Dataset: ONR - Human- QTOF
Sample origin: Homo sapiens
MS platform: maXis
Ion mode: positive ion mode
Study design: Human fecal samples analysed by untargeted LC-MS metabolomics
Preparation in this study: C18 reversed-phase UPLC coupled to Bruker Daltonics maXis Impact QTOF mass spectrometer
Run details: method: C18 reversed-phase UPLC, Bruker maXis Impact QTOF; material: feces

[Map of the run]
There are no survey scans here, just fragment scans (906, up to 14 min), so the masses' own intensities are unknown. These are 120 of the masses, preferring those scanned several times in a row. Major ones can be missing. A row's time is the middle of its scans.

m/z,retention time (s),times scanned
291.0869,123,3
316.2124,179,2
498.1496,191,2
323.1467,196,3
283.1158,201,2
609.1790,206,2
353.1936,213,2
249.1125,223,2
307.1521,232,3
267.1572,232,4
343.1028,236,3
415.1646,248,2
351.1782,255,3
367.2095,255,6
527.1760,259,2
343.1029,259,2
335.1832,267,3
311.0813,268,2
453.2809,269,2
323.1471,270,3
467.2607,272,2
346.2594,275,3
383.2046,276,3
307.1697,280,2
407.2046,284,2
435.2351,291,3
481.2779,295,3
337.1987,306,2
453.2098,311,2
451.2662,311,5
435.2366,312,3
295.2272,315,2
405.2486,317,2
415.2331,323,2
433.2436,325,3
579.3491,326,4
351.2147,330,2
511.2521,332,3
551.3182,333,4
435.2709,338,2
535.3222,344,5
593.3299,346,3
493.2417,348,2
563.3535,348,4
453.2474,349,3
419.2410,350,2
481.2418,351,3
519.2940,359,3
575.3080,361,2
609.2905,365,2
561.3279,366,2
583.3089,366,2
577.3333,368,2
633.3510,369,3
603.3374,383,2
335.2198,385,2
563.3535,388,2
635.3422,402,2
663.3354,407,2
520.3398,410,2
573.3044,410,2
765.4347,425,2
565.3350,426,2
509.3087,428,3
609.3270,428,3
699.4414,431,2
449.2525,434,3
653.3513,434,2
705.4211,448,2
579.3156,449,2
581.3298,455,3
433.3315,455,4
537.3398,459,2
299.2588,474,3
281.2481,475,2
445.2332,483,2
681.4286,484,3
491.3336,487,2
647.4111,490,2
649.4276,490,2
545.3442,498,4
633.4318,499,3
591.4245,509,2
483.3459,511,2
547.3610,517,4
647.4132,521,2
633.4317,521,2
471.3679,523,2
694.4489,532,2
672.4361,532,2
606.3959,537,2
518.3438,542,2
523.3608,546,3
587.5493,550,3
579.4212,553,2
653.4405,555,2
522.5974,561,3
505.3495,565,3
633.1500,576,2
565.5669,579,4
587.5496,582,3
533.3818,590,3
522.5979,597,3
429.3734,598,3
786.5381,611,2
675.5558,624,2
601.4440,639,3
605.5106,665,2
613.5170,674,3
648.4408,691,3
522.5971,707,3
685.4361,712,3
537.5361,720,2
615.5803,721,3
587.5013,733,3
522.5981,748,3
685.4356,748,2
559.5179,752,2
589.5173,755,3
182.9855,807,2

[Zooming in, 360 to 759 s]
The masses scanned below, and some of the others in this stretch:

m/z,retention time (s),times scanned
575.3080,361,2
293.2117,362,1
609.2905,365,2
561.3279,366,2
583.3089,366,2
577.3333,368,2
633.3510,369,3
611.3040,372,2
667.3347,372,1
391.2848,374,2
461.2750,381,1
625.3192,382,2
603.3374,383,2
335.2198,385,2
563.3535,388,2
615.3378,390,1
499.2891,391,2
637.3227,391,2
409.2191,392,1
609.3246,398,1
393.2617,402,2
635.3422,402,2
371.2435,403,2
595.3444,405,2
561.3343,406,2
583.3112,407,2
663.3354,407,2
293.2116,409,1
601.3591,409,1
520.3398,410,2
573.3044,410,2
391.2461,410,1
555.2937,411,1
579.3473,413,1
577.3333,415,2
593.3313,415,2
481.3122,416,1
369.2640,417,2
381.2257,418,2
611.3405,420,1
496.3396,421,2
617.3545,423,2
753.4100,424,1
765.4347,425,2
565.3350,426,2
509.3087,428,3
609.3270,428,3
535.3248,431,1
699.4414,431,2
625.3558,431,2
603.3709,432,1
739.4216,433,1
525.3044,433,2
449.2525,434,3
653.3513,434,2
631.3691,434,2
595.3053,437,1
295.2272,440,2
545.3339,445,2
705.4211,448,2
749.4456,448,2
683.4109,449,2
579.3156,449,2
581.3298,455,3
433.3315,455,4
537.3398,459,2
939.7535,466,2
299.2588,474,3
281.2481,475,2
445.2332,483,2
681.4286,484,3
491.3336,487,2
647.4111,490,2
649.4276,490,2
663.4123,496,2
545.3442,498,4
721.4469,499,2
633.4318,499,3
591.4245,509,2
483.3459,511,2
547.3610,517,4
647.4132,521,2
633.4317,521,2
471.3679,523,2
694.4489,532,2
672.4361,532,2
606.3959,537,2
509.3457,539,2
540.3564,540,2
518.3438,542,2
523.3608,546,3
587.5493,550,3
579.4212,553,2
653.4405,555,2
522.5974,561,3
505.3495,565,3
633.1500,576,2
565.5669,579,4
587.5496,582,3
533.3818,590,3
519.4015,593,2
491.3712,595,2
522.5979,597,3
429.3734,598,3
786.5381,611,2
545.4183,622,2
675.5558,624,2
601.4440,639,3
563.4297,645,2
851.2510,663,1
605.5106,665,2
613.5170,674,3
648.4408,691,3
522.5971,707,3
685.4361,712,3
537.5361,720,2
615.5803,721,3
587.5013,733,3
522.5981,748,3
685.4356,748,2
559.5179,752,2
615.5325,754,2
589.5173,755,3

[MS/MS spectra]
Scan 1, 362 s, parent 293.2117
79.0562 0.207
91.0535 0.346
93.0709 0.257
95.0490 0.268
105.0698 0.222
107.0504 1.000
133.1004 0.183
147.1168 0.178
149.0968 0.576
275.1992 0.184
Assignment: Likely formula C18H28O3 ([M+H]+, ion C18H29O3+). A better scan would help confirm this. Confidence 0.72.

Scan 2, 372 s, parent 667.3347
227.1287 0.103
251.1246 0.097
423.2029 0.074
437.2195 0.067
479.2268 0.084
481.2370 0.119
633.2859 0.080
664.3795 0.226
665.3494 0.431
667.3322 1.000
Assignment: Unknown.

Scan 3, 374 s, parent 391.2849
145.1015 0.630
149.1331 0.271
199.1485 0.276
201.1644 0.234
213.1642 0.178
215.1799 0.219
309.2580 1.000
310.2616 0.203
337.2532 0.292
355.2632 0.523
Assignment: The precursor loses H4O2 (two waters) to 355.2632. Neutral formula C24H38O4 ([M+H]+); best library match 12-Ketolithocholic acid, SMILES CC(CCC(=O)O)C1CCC2C3CCC4CC(O)CCC4(C)C3CC(=O)C12C. A positional isomer or stereoisomer could give the same spectrum.

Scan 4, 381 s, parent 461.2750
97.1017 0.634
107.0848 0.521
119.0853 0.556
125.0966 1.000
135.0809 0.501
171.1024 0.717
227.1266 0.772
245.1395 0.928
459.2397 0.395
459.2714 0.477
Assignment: Peaks explained: 245.1395 C12H21O5+, 125.0966 C8H13O+. Tentative composition C23H41O9+. Confidence 0.53.

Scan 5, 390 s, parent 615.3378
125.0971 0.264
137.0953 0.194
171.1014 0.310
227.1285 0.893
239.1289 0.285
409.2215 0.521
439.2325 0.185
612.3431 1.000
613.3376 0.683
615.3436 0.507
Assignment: Unknown.

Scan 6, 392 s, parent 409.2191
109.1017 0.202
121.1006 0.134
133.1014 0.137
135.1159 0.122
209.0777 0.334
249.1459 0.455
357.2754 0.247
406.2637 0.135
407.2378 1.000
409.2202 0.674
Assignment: Tentative composition C20H34NaO7+. A better scan would help confirm this.

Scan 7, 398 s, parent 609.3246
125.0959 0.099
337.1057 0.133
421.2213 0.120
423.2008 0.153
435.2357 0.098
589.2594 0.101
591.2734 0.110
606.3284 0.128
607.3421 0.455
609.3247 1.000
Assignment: Not annotated.

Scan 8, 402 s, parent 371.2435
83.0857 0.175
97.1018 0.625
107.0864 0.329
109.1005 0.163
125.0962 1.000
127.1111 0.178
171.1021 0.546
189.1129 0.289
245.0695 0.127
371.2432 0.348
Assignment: Likely formula C20H34O6 ([M+H]+, ion C20H35O6+). A better scan would help confirm this. Confidence 0.76.

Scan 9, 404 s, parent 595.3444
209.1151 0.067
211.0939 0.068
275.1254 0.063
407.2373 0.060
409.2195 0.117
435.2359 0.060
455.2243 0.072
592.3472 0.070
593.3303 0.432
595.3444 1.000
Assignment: Unknown.

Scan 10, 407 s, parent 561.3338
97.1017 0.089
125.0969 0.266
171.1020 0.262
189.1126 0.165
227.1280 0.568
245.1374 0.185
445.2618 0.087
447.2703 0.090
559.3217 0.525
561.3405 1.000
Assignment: By mass alone: 171.1020 C9H15O3+, 125.0969 C8H13O+, 97.1017 C7H13+.

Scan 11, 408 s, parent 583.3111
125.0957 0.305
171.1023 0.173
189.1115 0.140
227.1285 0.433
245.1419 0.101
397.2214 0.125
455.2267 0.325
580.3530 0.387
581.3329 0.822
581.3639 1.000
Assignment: By mass alone: 171.1023 C9H15O3+.

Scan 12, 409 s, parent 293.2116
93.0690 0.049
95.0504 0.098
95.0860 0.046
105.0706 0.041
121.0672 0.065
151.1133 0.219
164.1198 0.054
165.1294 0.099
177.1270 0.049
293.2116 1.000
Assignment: The ion is C18H29O3+. A better scan would help confirm this.

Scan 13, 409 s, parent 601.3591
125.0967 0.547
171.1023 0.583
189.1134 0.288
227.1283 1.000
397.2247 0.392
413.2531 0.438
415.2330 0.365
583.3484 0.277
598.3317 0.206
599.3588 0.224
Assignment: Neutral losses: H2O to 583.3484. By mass alone: 171.1023 C9H15O3+, 125.0967 C8H13O+.

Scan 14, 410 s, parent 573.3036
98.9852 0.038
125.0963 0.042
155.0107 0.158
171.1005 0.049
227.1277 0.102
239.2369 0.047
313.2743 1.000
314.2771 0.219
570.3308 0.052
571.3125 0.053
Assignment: Assigned ions: 313.2743 C19H37O3+, 239.2369 C16H31O+, 227.1277 C12H19O4+, 155.0107 C3H8O5P+, 125.0963 C8H13O+. Likely the lipid LPI 16:0 (C25H49O12P, [M+H]+). Confidence 0.86.

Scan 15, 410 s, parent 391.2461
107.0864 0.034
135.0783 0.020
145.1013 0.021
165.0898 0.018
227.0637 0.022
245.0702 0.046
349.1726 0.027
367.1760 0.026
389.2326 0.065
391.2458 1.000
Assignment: Tentative composition C21H36NaO5+.

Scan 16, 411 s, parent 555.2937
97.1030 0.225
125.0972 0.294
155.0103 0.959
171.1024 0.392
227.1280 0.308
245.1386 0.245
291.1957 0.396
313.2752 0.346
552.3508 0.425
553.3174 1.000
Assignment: Peaks explained: 291.1957 C18H27O3+, 171.1024 C9H15O3+. Tentative composition C30H44NaO8+. Confidence 0.73.

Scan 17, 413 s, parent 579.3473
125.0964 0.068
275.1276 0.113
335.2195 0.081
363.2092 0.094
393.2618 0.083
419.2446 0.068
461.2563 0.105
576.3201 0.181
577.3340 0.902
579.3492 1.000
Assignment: By mass alone: 125.0964 C8H13O+.

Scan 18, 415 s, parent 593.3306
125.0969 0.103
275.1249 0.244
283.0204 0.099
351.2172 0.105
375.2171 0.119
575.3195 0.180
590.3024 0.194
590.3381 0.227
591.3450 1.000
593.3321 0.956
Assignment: Neutral losses: H2O to 575.3195. By mass alone: 125.0969 C8H13O+.

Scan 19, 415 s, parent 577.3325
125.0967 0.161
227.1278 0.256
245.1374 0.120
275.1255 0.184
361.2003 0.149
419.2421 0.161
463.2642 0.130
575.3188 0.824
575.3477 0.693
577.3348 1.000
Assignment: By mass alone: 125.0967 C8H13O+.

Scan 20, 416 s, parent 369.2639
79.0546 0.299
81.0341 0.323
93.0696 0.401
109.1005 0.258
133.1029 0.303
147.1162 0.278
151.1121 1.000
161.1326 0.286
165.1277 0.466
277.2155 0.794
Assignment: Likely the lipid MG 18:3;O (C21H36O5, [M+H]+). Confidence 0.71.

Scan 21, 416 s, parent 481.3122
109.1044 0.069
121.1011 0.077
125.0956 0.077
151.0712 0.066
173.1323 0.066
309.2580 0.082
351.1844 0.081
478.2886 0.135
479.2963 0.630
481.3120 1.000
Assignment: By mass alone: 173.1323 C13H17+, 121.1011 C9H13+.

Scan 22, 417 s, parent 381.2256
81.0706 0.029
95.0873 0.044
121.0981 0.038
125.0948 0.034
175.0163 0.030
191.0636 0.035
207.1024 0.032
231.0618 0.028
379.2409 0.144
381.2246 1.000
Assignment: The ion is C19H34NaO6+. This ion alone may not settle the call.

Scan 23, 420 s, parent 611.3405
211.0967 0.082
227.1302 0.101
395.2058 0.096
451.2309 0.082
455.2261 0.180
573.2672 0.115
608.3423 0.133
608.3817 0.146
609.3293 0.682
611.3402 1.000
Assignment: Unknown.

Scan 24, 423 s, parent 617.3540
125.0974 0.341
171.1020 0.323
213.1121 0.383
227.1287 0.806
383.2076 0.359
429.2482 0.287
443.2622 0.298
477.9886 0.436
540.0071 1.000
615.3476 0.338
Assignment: Assigned product ions: 383.2076 C20H31O7+, 227.1287 C12H19O4+, 213.1121 C11H17O4+, 171.1020 C9H15O3+. Tentative composition C31H53O12+.

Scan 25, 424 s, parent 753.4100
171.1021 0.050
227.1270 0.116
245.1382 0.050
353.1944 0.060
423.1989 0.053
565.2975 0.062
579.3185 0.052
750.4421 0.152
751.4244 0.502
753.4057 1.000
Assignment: By mass alone: 171.1021 C9H15O3+.

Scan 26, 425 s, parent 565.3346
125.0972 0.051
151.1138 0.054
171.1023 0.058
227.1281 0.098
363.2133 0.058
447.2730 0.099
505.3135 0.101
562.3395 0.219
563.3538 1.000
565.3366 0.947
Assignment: Neutral losses: C2H4O2 to 505.3135. By mass alone: 171.1023 C9H15O3+.

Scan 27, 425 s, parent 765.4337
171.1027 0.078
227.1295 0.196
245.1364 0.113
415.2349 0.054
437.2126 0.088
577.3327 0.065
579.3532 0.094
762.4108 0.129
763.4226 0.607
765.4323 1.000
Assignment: Unknown.

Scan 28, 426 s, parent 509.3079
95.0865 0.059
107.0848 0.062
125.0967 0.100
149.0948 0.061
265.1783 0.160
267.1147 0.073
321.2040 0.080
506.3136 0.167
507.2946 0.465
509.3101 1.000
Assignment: By mass alone: 125.0967 C8H13O+.

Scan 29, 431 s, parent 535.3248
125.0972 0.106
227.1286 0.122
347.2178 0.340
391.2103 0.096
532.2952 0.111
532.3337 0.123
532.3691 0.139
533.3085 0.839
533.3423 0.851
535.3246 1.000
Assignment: No annotation.

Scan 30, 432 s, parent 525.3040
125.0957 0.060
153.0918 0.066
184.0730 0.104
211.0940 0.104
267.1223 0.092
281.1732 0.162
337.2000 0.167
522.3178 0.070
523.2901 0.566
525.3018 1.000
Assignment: By mass alone: 153.0918 C9H13O2+.

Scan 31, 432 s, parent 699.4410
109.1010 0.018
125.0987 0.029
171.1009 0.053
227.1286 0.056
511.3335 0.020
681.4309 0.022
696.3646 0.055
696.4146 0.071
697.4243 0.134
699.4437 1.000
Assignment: Neutral losses: H2O to 681.4309. By mass alone: 109.1010 C8H13+.

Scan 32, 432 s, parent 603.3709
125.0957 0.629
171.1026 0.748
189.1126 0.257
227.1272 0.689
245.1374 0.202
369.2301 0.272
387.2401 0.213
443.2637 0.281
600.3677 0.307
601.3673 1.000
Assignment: By mass alone: 171.1026 C9H15O3+.

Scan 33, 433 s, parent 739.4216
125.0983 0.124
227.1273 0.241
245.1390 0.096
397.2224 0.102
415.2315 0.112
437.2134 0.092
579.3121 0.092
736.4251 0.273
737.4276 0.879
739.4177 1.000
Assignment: No confident match or formula.

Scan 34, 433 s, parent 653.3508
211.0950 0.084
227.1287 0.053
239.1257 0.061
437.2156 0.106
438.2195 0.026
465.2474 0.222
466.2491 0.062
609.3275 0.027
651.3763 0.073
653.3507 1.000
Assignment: Assigned product ions: 437.2156 C21H34NaO8+, 239.1257 C11H20NaO4+, 211.0950 C9H16NaO4+. Tentative composition C32H54NaO12+. Confidence 0.57.

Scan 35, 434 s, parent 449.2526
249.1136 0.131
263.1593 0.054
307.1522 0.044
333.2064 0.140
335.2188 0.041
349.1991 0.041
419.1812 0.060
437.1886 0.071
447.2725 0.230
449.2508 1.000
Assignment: Unknown.

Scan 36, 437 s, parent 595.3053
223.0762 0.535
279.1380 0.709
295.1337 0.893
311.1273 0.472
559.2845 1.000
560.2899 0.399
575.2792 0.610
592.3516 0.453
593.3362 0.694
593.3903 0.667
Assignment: Neutral losses: 2 H2O to 559.2845.

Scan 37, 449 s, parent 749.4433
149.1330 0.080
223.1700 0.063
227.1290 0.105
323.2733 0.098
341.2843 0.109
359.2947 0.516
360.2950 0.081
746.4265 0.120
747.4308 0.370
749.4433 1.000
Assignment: By mass alone: 149.1330 C11H17+.

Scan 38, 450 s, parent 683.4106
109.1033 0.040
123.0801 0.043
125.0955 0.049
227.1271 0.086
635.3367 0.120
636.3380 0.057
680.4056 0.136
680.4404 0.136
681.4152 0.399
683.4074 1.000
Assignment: Not annotated.

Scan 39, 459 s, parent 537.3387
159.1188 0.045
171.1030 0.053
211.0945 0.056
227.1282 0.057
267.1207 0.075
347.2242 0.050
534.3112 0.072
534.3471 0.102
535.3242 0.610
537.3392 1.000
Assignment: Unknown.

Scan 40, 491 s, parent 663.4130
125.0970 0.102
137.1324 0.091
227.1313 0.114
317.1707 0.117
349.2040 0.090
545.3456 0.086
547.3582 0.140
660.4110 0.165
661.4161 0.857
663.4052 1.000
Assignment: By mass alone: 137.1324 C10H17+, 125.0970 C8H13O+.

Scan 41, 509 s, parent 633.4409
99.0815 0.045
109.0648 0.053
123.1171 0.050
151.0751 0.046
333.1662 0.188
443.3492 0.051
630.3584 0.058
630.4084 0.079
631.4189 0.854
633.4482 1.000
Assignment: By mass alone: 123.1171 C9H15+, 109.0648 C7H9O+.

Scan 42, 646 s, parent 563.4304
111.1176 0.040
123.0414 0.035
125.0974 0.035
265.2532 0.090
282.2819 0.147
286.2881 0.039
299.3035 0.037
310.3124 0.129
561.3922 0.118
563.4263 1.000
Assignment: By mass alone: 111.1176 C8H15+.

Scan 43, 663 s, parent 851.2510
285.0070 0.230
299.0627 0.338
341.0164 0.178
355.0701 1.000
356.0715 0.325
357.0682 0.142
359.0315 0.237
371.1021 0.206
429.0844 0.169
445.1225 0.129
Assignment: Reads as siloxane background ion. Confidence 0.95.

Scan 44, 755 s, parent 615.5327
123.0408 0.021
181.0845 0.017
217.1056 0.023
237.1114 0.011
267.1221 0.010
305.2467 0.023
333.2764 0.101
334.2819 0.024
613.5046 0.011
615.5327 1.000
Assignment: Assigned product ions: 333.2764 C20H38NaO2+, 305.2467 C18H34NaO2+, 181.0845 C8H14NaO3+. Tentative composition C38H72NaO4+.

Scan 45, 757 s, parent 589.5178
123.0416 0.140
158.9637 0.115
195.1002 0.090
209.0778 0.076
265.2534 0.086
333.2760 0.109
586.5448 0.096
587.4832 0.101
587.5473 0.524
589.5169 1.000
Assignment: No confident match or formula.

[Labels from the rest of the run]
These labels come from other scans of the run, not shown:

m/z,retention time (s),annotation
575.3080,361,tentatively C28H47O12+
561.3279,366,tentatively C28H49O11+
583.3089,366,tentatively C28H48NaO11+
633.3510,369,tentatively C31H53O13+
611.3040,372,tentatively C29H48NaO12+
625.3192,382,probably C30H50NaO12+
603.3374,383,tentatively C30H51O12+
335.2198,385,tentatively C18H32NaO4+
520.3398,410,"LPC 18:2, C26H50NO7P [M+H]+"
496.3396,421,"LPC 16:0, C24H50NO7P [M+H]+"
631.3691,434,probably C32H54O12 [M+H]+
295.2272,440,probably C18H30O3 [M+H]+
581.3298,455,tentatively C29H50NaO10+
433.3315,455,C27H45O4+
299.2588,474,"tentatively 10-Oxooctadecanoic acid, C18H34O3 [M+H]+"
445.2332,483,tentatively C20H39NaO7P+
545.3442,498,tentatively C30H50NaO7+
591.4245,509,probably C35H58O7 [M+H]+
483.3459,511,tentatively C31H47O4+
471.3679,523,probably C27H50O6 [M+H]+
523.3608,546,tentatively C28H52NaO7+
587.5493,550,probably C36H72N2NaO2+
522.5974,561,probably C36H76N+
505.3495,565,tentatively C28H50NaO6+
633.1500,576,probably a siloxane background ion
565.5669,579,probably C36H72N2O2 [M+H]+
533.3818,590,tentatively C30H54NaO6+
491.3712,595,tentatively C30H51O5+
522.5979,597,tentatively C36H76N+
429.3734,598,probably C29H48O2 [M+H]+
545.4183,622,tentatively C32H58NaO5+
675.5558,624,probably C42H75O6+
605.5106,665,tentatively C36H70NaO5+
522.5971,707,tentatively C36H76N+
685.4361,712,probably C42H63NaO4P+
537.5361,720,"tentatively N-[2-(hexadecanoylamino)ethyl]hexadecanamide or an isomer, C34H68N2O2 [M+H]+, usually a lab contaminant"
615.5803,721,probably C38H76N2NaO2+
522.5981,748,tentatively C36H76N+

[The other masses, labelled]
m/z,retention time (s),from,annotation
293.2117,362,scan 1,probably C18H28O3 [M+H]+
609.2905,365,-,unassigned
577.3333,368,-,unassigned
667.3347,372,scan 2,unassigned
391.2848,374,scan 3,"putatively 12-Ketolithocholic acid, C24H38O4 [M+H]+"
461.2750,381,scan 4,tentatively C23H41O9+
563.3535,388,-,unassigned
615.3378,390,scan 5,unassigned
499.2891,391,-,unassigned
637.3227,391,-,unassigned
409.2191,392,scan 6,tentatively C20H34NaO7+
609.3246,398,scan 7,unassigned
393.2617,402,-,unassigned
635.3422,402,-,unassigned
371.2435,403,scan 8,probably C20H34O6 [M+H]+
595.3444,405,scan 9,unassigned
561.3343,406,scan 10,unassigned
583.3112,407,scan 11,unassigned
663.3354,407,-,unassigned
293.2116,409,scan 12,probably C18H29O3+
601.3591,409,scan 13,unassigned
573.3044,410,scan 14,"likely LPI 16:0, C25H49O12P [M+H]+"
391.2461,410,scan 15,tentatively C21H36NaO5+
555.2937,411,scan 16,tentatively C30H44NaO8+
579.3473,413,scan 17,unassigned
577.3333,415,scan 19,unassigned
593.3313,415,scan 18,unassigned
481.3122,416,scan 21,unassigned
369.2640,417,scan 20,"likely MG 18:3;O, C21H36O5 [M+H]+"
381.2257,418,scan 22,probably C19H34NaO6+
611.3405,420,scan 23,unassigned
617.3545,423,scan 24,tentatively C31H53O12+
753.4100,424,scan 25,unassigned
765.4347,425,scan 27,unassigned
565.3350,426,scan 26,unassigned
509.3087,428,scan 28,unassigned
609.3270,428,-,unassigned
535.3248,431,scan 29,unassigned
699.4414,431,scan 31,unassigned
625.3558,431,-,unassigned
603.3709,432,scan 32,unassigned
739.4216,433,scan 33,unassigned
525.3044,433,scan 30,unassigned
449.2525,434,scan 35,unassigned
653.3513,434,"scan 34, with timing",probably [M+Na]+ of the molecule that gives 631.3691 (C32H54O12)
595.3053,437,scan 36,unassigned
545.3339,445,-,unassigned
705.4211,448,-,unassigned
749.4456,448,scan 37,unassigned
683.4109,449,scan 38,unassigned
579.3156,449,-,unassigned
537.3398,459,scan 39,unassigned
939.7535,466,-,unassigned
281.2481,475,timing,probably [M+H-H2O]+ of the molecule that gives 299.2588 (tentatively 10-Oxooctadecanoic acid)
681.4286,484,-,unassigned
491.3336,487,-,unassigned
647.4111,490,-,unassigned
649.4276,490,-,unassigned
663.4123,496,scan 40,unassigned
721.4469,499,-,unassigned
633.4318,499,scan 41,unassigned
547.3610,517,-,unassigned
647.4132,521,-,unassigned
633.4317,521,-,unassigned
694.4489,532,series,"likely an ethoxylated polymer, in a series 44.026 Da apart in neutral mass"
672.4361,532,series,"likely an ethoxylated polymer, in a series 44.026 Da apart in neutral mass"
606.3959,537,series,"likely an ethoxylated polymer, in a series 44.026 Da apart in neutral mass"
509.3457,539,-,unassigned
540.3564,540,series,"likely an ethoxylated polymer, in a series 44.026 Da apart in neutral mass"
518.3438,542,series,"likely an ethoxylated polymer, in a series 44.026 Da apart in neutral mass"
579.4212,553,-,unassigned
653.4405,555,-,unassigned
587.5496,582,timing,probably [M+Na]+ of the molecule that gives 565.5669 (C36H72N2O2)
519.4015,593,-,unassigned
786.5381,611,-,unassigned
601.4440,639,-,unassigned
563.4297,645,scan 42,unassigned
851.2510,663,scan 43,probably a siloxane background ion
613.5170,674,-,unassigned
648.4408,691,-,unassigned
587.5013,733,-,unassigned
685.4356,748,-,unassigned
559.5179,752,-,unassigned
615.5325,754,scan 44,tentatively C38H72NaO4+
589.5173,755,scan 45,unassigned

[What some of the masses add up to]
- At 434 s, 2 masses probably come from one molecule, C32H54O12: 631.3691 [M+H]+ and 653.3513 [M+Na]+.
- At 474 s, 2 masses probably come from one molecule, tentatively 10-Oxooctadecanoic acid (C18H34O3): 299.2588 [M+H]+ and 281.2481 [M+H-H2O]+.
- At 579 s, 2 masses probably come from one molecule, C36H72N2O2: 565.5669 [M+H]+ and 587.5496 [M+Na]+.